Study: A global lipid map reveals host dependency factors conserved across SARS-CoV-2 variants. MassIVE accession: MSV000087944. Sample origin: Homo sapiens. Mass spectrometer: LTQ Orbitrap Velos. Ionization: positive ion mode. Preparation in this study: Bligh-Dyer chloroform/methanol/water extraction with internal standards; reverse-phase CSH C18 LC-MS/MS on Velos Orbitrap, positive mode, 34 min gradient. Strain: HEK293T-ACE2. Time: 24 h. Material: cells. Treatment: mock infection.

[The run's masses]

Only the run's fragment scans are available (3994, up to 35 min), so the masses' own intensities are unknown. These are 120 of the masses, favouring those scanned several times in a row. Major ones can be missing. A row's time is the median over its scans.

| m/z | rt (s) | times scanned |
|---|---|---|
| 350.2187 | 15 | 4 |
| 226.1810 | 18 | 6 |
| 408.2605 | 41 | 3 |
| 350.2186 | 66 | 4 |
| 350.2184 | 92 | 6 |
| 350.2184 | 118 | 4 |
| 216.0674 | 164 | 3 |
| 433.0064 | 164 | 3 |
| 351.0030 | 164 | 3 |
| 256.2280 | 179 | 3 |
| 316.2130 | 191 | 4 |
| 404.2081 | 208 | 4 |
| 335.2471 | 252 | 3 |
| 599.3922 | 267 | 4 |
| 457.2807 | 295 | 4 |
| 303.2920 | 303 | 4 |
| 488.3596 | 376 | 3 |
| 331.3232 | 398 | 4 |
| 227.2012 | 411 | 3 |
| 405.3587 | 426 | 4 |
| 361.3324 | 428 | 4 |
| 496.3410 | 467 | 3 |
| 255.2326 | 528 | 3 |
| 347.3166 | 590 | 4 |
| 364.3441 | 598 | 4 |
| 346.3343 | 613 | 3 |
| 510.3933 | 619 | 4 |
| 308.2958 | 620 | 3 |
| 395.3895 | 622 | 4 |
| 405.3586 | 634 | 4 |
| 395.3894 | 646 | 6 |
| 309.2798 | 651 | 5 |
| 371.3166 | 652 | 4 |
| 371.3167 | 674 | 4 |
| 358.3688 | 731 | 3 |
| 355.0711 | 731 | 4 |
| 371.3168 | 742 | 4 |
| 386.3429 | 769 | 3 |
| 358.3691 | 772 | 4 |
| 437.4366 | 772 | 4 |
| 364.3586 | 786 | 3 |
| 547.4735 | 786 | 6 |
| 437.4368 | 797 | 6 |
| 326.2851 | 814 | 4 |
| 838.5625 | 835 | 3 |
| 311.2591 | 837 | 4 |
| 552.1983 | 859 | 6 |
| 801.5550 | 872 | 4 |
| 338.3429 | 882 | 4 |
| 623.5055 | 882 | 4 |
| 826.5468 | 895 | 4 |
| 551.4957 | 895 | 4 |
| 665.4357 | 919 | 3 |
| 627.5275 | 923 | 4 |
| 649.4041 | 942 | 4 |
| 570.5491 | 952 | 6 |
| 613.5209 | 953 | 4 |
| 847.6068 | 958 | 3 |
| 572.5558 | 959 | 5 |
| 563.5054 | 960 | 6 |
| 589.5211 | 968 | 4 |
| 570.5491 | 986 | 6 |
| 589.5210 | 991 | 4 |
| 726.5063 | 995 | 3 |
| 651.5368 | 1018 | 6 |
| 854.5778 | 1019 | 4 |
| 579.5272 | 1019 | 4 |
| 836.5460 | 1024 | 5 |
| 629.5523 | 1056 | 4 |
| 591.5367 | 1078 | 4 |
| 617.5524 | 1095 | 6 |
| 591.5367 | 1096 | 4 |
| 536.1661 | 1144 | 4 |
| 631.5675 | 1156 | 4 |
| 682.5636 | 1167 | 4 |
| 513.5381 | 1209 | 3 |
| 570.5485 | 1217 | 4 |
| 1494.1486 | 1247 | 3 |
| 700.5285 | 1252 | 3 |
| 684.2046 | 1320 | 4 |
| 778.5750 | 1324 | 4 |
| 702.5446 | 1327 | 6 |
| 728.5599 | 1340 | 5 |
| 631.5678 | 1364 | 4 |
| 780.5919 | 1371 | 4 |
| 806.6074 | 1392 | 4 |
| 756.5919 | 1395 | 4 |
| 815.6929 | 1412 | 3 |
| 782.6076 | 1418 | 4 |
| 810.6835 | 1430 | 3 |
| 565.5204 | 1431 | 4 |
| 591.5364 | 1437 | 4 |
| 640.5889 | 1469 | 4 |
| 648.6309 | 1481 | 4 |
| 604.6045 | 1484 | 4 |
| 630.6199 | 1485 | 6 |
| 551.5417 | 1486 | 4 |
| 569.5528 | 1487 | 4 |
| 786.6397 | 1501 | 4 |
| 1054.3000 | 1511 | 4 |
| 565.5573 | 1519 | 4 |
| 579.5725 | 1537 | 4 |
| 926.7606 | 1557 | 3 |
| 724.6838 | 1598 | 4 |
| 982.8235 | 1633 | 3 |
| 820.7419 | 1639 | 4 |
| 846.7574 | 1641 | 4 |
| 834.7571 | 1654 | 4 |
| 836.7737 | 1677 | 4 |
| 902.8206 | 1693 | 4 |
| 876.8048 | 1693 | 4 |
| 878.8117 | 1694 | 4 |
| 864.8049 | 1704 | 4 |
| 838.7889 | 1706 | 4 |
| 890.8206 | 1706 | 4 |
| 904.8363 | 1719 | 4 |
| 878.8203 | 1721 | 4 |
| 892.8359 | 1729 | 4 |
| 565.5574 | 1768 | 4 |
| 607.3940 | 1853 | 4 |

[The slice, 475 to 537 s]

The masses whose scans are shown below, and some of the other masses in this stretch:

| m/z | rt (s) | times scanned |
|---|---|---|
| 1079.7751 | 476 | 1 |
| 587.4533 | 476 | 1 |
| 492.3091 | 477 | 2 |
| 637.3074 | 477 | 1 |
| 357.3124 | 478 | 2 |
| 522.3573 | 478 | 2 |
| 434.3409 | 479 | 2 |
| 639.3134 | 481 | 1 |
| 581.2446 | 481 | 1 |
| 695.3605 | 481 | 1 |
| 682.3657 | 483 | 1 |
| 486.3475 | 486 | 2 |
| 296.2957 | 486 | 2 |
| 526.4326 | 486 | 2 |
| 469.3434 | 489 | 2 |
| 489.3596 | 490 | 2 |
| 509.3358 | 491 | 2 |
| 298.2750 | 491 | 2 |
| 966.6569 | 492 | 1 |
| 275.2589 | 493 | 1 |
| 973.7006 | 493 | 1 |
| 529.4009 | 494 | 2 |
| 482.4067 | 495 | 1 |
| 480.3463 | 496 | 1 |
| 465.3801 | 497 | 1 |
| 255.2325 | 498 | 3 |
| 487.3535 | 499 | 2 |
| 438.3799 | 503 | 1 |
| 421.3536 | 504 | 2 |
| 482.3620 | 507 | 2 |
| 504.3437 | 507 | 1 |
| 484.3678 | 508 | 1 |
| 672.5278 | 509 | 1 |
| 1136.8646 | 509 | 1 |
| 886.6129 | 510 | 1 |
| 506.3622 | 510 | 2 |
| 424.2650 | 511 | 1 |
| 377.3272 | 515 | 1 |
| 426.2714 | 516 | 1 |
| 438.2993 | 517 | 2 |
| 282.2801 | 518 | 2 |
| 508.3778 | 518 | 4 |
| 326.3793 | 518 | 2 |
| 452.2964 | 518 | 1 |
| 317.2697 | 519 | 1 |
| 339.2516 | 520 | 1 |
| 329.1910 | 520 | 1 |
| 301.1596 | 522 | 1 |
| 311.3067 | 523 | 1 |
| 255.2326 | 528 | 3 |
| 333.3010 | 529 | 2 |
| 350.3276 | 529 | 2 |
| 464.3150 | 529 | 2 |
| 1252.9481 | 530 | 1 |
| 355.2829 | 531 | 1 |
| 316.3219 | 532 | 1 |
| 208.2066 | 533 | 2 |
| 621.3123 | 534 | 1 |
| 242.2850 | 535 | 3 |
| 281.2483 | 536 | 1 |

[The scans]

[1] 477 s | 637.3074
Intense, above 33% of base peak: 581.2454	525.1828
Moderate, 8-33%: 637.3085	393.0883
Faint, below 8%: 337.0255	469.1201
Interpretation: Neutral losses: C4H8 to 581.2454. Formula candidates: C29H49O15+ 0.73. The first would be C29H48O15 as [M+H]+. Assuming C29H49O15+: fragments: 581.2454 C25H41O15+, 525.1828 C21H33O15+, 393.0883 C11H21O15+.

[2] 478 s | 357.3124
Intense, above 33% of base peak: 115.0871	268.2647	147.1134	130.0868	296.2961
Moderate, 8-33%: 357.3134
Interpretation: C20H41N2O3+; most likely C20H40N2O3 as [M+H]+. No structure assigned.
Possible structures for C20H40N2O3 [M+H]+ (probability): N6-myristoyl lysine, CCCCCCCCCCCCCC(=O)NCCCCC(N)C(=O)O (0.24) | 2,5-diaminopentanoic acid pentadecanoic acid, CCCCCCCCCCCCCCC(=O)NC(CCCN)C(=O)O (0.13) | Lys-C14:0, CCCCCCCCCCCCCC(=O)NC(CCCCN)C(=O)O (0.13) | none of these (0.50)
Peak formulas, by exact mass: 115.0871 = C5H11N2O+ | 130.0868 = C6H12NO2+ | 147.1134 = C6H15N2O2+ | 268.2647 = C17H34NO+ (loss of C3H7NO2) | 296.2961 = C19H38NO+ (loss of CH3NO2) | 357.3134 = C20H41N2O3+ precursor

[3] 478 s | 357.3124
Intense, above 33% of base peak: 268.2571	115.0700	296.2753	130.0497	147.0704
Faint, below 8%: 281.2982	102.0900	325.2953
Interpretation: Composition C20H41N2O3+; not identified further. This scan alone may not settle the call. Much of the strong signal is not assigned to this ion.

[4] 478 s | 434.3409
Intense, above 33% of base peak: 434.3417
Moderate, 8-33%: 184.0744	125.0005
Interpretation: C23H49NO4P+; most likely C23H48NO4P as [M+H]+. No structure assigned.
Peak formulas, by exact mass: 125.0005 = C2H6O4P+ | 184.0744 = C5H15NO4P+ | 434.3417 = C23H49NO4P+ precursor

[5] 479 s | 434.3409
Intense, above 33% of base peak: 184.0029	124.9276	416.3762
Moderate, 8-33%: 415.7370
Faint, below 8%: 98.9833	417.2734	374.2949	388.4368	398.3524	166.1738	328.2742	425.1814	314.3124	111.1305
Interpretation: Composition C23H49NO4P+; not identified further. This scan alone may not settle the call.

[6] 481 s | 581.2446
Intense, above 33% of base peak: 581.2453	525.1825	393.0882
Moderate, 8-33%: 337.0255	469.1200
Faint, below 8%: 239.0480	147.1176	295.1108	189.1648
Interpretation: Neutral losses: C4H8 to 525.1825. By mass alone: 147.1176 C11H15+. Formula candidates: C29H43O8P2+ 0.20.

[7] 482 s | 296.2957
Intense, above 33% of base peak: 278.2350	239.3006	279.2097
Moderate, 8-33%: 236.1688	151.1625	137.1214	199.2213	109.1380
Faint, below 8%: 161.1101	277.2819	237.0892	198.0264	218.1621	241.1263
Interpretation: Ion formula probably C19H38NO+. This scan alone may not settle the call. Much of the strong signal is not assigned to this ion.

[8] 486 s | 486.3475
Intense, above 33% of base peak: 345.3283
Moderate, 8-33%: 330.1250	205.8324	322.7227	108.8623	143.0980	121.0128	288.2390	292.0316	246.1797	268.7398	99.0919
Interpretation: Neutral losses: C2H8NO4P to 345.3283. By mass alone: 99.0919 C5H11N2+.

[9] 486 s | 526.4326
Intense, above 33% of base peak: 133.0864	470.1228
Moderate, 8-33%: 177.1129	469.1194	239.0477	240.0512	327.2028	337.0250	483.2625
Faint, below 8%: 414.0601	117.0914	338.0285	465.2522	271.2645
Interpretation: C27H60NO8+; most likely C27H56O8 as [M+NH4]+. No structure assigned.

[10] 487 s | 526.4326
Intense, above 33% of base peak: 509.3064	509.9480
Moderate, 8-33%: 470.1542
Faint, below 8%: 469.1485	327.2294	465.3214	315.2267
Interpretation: Composition C27H60NO8+; not identified further. This scan alone may not settle the call. Much of the strong signal is not assigned to this ion.

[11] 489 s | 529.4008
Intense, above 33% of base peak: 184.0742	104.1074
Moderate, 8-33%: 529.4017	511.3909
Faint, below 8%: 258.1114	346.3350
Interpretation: Neutral losses: H2O to 511.3909. Formula candidates: C32H53N2O4+ 0.81; C25H58N2O7P+ 0.17. The first would be C32H52N2O4 as [M+H]+. Assuming C32H53N2O4+: peaks explained: 511.3909 C32H51N2O3+, 104.1074 C5H14NO+.

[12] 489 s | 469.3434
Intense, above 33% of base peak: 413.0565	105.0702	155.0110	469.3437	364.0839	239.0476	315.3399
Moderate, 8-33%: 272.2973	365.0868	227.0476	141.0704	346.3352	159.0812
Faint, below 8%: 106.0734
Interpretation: By mass alone: 141.0704 C11H9+, 105.0702 C8H9+.

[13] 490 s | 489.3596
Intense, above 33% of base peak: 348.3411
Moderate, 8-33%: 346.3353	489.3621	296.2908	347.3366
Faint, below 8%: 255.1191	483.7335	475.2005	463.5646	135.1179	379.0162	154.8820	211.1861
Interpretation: Composition C30H49O5+; not identified further. This scan alone may not settle the call.
Possible structures for C30H48O5 [M+H]+ (probability): bayogenin, CC1(C)CCC2(C(=O)O)CCC3(C)C(=CCC4C5(C)CC(O)C(O)C(C)(CO)C5CCC43C)C2C1 (0.11) | none of these (0.89)
Peak formulas, by exact mass: 135.1179 = C10H15+ | 489.3621 = C30H49O5+ precursor

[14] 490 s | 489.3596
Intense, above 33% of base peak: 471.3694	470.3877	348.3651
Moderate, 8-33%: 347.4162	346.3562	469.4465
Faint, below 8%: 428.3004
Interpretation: Ion formula probably C30H49O5+. This scan alone may not settle the call. Much of the strong signal is not assigned to this ion.

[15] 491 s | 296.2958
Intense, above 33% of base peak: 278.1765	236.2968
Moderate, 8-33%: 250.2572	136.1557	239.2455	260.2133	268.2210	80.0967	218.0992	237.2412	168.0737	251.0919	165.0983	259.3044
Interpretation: Ion formula probably C19H38NO+. This scan alone may not settle the call. Much of the strong signal is not assigned to this ion.

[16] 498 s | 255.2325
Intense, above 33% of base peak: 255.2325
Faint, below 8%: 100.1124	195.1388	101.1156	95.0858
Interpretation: Ion formula probably C16H31O2+. This scan alone may not settle the call.

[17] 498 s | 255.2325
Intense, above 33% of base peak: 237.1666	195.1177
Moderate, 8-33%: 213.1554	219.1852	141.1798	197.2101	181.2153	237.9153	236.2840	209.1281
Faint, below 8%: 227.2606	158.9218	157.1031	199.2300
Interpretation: Ion formula probably C16H31O2+. Much of the strong signal is not assigned to this ion.

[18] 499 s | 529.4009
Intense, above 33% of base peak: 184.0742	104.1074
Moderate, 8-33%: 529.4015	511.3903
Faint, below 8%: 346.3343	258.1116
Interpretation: Neutral losses: H2O to 511.3903. Formula candidates: C32H53N2O4+ 0.81; C25H58N2O7P+ 0.17. The first would be C32H52N2O4 as [M+H]+. Assuming C32H53N2O4+: fragment formulas: 511.3903 C32H51N2O3+, 104.1074 C5H14NO+.

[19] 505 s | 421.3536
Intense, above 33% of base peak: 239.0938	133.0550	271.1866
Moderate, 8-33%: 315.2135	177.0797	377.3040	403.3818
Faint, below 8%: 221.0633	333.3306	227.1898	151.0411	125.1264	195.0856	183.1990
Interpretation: Composition C23H49O6+; not identified further. This scan alone may not settle the call. Much of the strong signal is not assigned to this ion.

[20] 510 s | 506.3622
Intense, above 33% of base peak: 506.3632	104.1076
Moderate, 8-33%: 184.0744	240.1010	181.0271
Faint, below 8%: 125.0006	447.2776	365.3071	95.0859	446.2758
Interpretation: C26H53NO6P+; most likely C26H52NO6P as [M+H]+. No structure assigned. Likely class: Glycerophospholipids.
Peak formulas, by exact mass: 104.1076 = C5H14NO+ | 125.0006 = C2H6O4P+ | 181.0271 = C5H10O5P+ | 184.0744 = C5H15NO4P+ | 240.1010 = C8H19NO5P+ | 365.3071 = C23H41O3+ | 506.3632 = C26H53NO6P+ precursor

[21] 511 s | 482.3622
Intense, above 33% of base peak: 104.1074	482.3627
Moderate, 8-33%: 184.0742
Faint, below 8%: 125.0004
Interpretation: Probably LPC O-16:0, C24H52NO6P, as [M+H]+.
Peak formulas, by exact mass: 104.1074 = C5H14NO+ | 184.0742 = C5H15NO4P+ | 482.3627 = C24H53NO6P+ precursor

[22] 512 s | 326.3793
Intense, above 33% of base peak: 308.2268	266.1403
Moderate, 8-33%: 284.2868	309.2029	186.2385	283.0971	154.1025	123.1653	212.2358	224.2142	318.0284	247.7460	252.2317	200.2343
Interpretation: Ion formula probably C22H48N+. This scan alone may not settle the call. Much of the strong signal is not assigned to this ion.

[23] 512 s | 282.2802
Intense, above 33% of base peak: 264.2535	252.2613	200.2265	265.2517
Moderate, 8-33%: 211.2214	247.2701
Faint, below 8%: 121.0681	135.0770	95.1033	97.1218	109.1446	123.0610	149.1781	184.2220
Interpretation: Ion formula probably C18H36NO+. Much of the strong signal is not assigned to this ion.

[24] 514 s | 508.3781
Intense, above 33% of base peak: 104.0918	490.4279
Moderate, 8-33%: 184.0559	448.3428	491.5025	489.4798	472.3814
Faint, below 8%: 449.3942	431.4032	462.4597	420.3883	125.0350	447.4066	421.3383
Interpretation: Ion formula probably C26H55NO6P+. This scan alone may not settle the call.

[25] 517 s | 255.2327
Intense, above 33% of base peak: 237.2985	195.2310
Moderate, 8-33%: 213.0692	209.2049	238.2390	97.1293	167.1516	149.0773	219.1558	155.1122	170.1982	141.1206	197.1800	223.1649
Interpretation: Composition C16H31O2+; not identified further. This scan alone may not settle the call. Much of the strong signal is not assigned to this ion.

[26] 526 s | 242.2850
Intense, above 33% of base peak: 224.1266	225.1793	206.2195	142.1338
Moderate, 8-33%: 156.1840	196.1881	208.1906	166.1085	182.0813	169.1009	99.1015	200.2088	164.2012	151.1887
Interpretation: Ion formula probably C16H36N+. Much of the strong signal is not assigned to this ion.

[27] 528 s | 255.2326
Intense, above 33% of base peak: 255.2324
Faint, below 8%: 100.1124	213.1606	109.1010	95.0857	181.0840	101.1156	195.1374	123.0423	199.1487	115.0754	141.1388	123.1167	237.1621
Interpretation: Composition C16H31O2+; not identified further. This scan alone may not settle the call.

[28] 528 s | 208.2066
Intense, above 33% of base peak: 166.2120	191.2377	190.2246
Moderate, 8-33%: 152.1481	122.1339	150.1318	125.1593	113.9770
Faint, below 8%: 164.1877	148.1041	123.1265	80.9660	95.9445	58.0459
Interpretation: Ion formula probably C14H26N+. This scan alone may not settle the call. Much of the strong signal is not assigned to this ion.

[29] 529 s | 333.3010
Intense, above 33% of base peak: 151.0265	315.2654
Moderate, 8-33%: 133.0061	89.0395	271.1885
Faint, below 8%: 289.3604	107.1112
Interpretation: Composition C19H41O4+; not identified further. This scan alone may not settle the call. Much of the strong signal is not assigned to this ion.

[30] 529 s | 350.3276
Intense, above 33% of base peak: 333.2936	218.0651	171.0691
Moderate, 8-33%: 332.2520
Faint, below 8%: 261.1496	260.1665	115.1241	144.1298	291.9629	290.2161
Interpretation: Ion formula probably C19H44NO4+. This ion alone may not settle the call. Much of the strong signal is not assigned to this ion.

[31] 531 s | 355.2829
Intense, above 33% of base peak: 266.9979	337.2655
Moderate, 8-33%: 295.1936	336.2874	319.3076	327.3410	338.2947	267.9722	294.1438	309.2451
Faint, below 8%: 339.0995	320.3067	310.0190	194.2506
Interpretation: Composition C19H40NaO4+; not identified further. This ion alone may not settle the call. Much of the strong signal is not assigned to this ion.

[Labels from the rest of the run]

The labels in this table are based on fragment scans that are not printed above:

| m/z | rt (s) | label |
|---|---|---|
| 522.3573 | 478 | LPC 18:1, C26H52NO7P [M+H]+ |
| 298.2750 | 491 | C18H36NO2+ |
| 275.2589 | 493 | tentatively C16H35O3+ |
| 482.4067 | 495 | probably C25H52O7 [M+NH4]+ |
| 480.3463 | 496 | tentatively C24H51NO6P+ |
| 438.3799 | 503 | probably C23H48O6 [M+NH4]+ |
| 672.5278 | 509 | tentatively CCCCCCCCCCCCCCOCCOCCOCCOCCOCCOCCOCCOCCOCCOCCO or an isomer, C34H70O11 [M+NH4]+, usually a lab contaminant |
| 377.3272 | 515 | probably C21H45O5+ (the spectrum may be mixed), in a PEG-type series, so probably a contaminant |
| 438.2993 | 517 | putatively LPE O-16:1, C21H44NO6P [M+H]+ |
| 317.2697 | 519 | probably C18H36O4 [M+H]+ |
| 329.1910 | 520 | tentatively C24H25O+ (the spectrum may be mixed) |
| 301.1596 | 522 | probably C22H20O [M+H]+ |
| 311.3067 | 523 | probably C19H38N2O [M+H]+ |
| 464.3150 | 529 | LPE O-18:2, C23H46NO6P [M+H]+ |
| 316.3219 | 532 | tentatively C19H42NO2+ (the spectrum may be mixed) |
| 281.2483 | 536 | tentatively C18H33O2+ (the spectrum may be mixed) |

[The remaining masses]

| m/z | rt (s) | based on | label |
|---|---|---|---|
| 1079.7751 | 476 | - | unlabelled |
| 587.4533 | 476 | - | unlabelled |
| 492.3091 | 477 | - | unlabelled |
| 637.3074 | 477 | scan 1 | unlabelled |
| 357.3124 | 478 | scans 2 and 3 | probably C20H40N2O3 [M+H]+ |
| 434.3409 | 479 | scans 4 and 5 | probably C23H48NO4P [M+H]+ |
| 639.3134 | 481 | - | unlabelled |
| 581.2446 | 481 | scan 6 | unlabelled |
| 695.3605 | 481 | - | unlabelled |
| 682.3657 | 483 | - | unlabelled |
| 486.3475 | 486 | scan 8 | unlabelled |
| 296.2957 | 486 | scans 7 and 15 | tentatively C19H38NO+ (the spectrum may be mixed) |
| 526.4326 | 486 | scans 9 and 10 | probably C27H56O8 [M+NH4]+ |
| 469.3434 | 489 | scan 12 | unlabelled |
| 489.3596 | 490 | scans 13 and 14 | probably C30H49O5+ |
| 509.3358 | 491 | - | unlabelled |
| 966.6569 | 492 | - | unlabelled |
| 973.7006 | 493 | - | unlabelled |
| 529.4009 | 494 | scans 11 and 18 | unlabelled |
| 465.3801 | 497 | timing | probably [M+H]+ of the molecule that gives 482.4067 (C25H52O7) |
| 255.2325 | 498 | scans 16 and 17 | tentatively C16H31O2+ |
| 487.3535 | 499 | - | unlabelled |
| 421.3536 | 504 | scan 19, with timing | probably [M+H]+ of the molecule that gives 438.3799 (C23H48O6) |
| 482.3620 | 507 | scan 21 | likely LPC O-16:0, C24H52NO6P [M+H]+ |
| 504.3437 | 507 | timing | probably [M+Na]+ of the molecule that gives 482.3620 (likely LPC O-16:0) |
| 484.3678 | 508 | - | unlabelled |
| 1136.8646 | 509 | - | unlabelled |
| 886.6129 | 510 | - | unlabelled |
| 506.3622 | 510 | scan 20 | probably C26H52NO6P [M+H]+ |
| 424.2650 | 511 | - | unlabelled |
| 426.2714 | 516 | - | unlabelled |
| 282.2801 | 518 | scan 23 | tentatively C18H36NO+ (the spectrum may be mixed) |
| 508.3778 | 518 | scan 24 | tentatively C26H55NO6P+ |
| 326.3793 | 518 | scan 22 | tentatively C22H48N+ (the spectrum may be mixed) |
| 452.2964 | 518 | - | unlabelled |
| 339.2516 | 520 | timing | probably [M+Na]+ of the molecule that gives 317.2697 (C18H36O4) |
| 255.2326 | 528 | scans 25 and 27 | probably C16H31O2+ (the spectrum may be mixed) |
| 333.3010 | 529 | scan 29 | probably C19H41O4+ (the spectrum may be mixed), in a PEG-type series, so probably a contaminant |
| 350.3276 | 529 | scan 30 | tentatively C19H44NO4+ (the spectrum may be mixed) |
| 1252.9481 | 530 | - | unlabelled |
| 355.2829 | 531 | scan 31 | probably C19H40NaO4+ (the spectrum may be mixed) |
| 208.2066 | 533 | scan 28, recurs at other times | tentatively C14H26N+ (the spectrum may be mixed) (perhaps background, or a peak's tail) |
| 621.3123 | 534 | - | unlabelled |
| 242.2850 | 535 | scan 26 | tentatively C16H36N+ (the spectrum may be mixed) |

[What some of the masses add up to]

- At 495 s, 2 masses probably come from one molecule, C25H52O7: 482.4067 [M+NH4]+ and 465.3801 [M+H]+.
- At 503 s, 2 masses probably come from one molecule, C23H48O6: 438.3799 [M+NH4]+ and 421.3536 [M+H]+.
- At 507 s, 2 masses probably come from one molecule, likely LPC O-16:0 (C24H52NO6P): 482.3620 [M+H]+ and 504.3437 [M+Na]+.
- At 519 s, 2 masses probably come from one molecule, C18H36O4: 317.2697 [M+H]+ and 339.2516 [M+Na]+.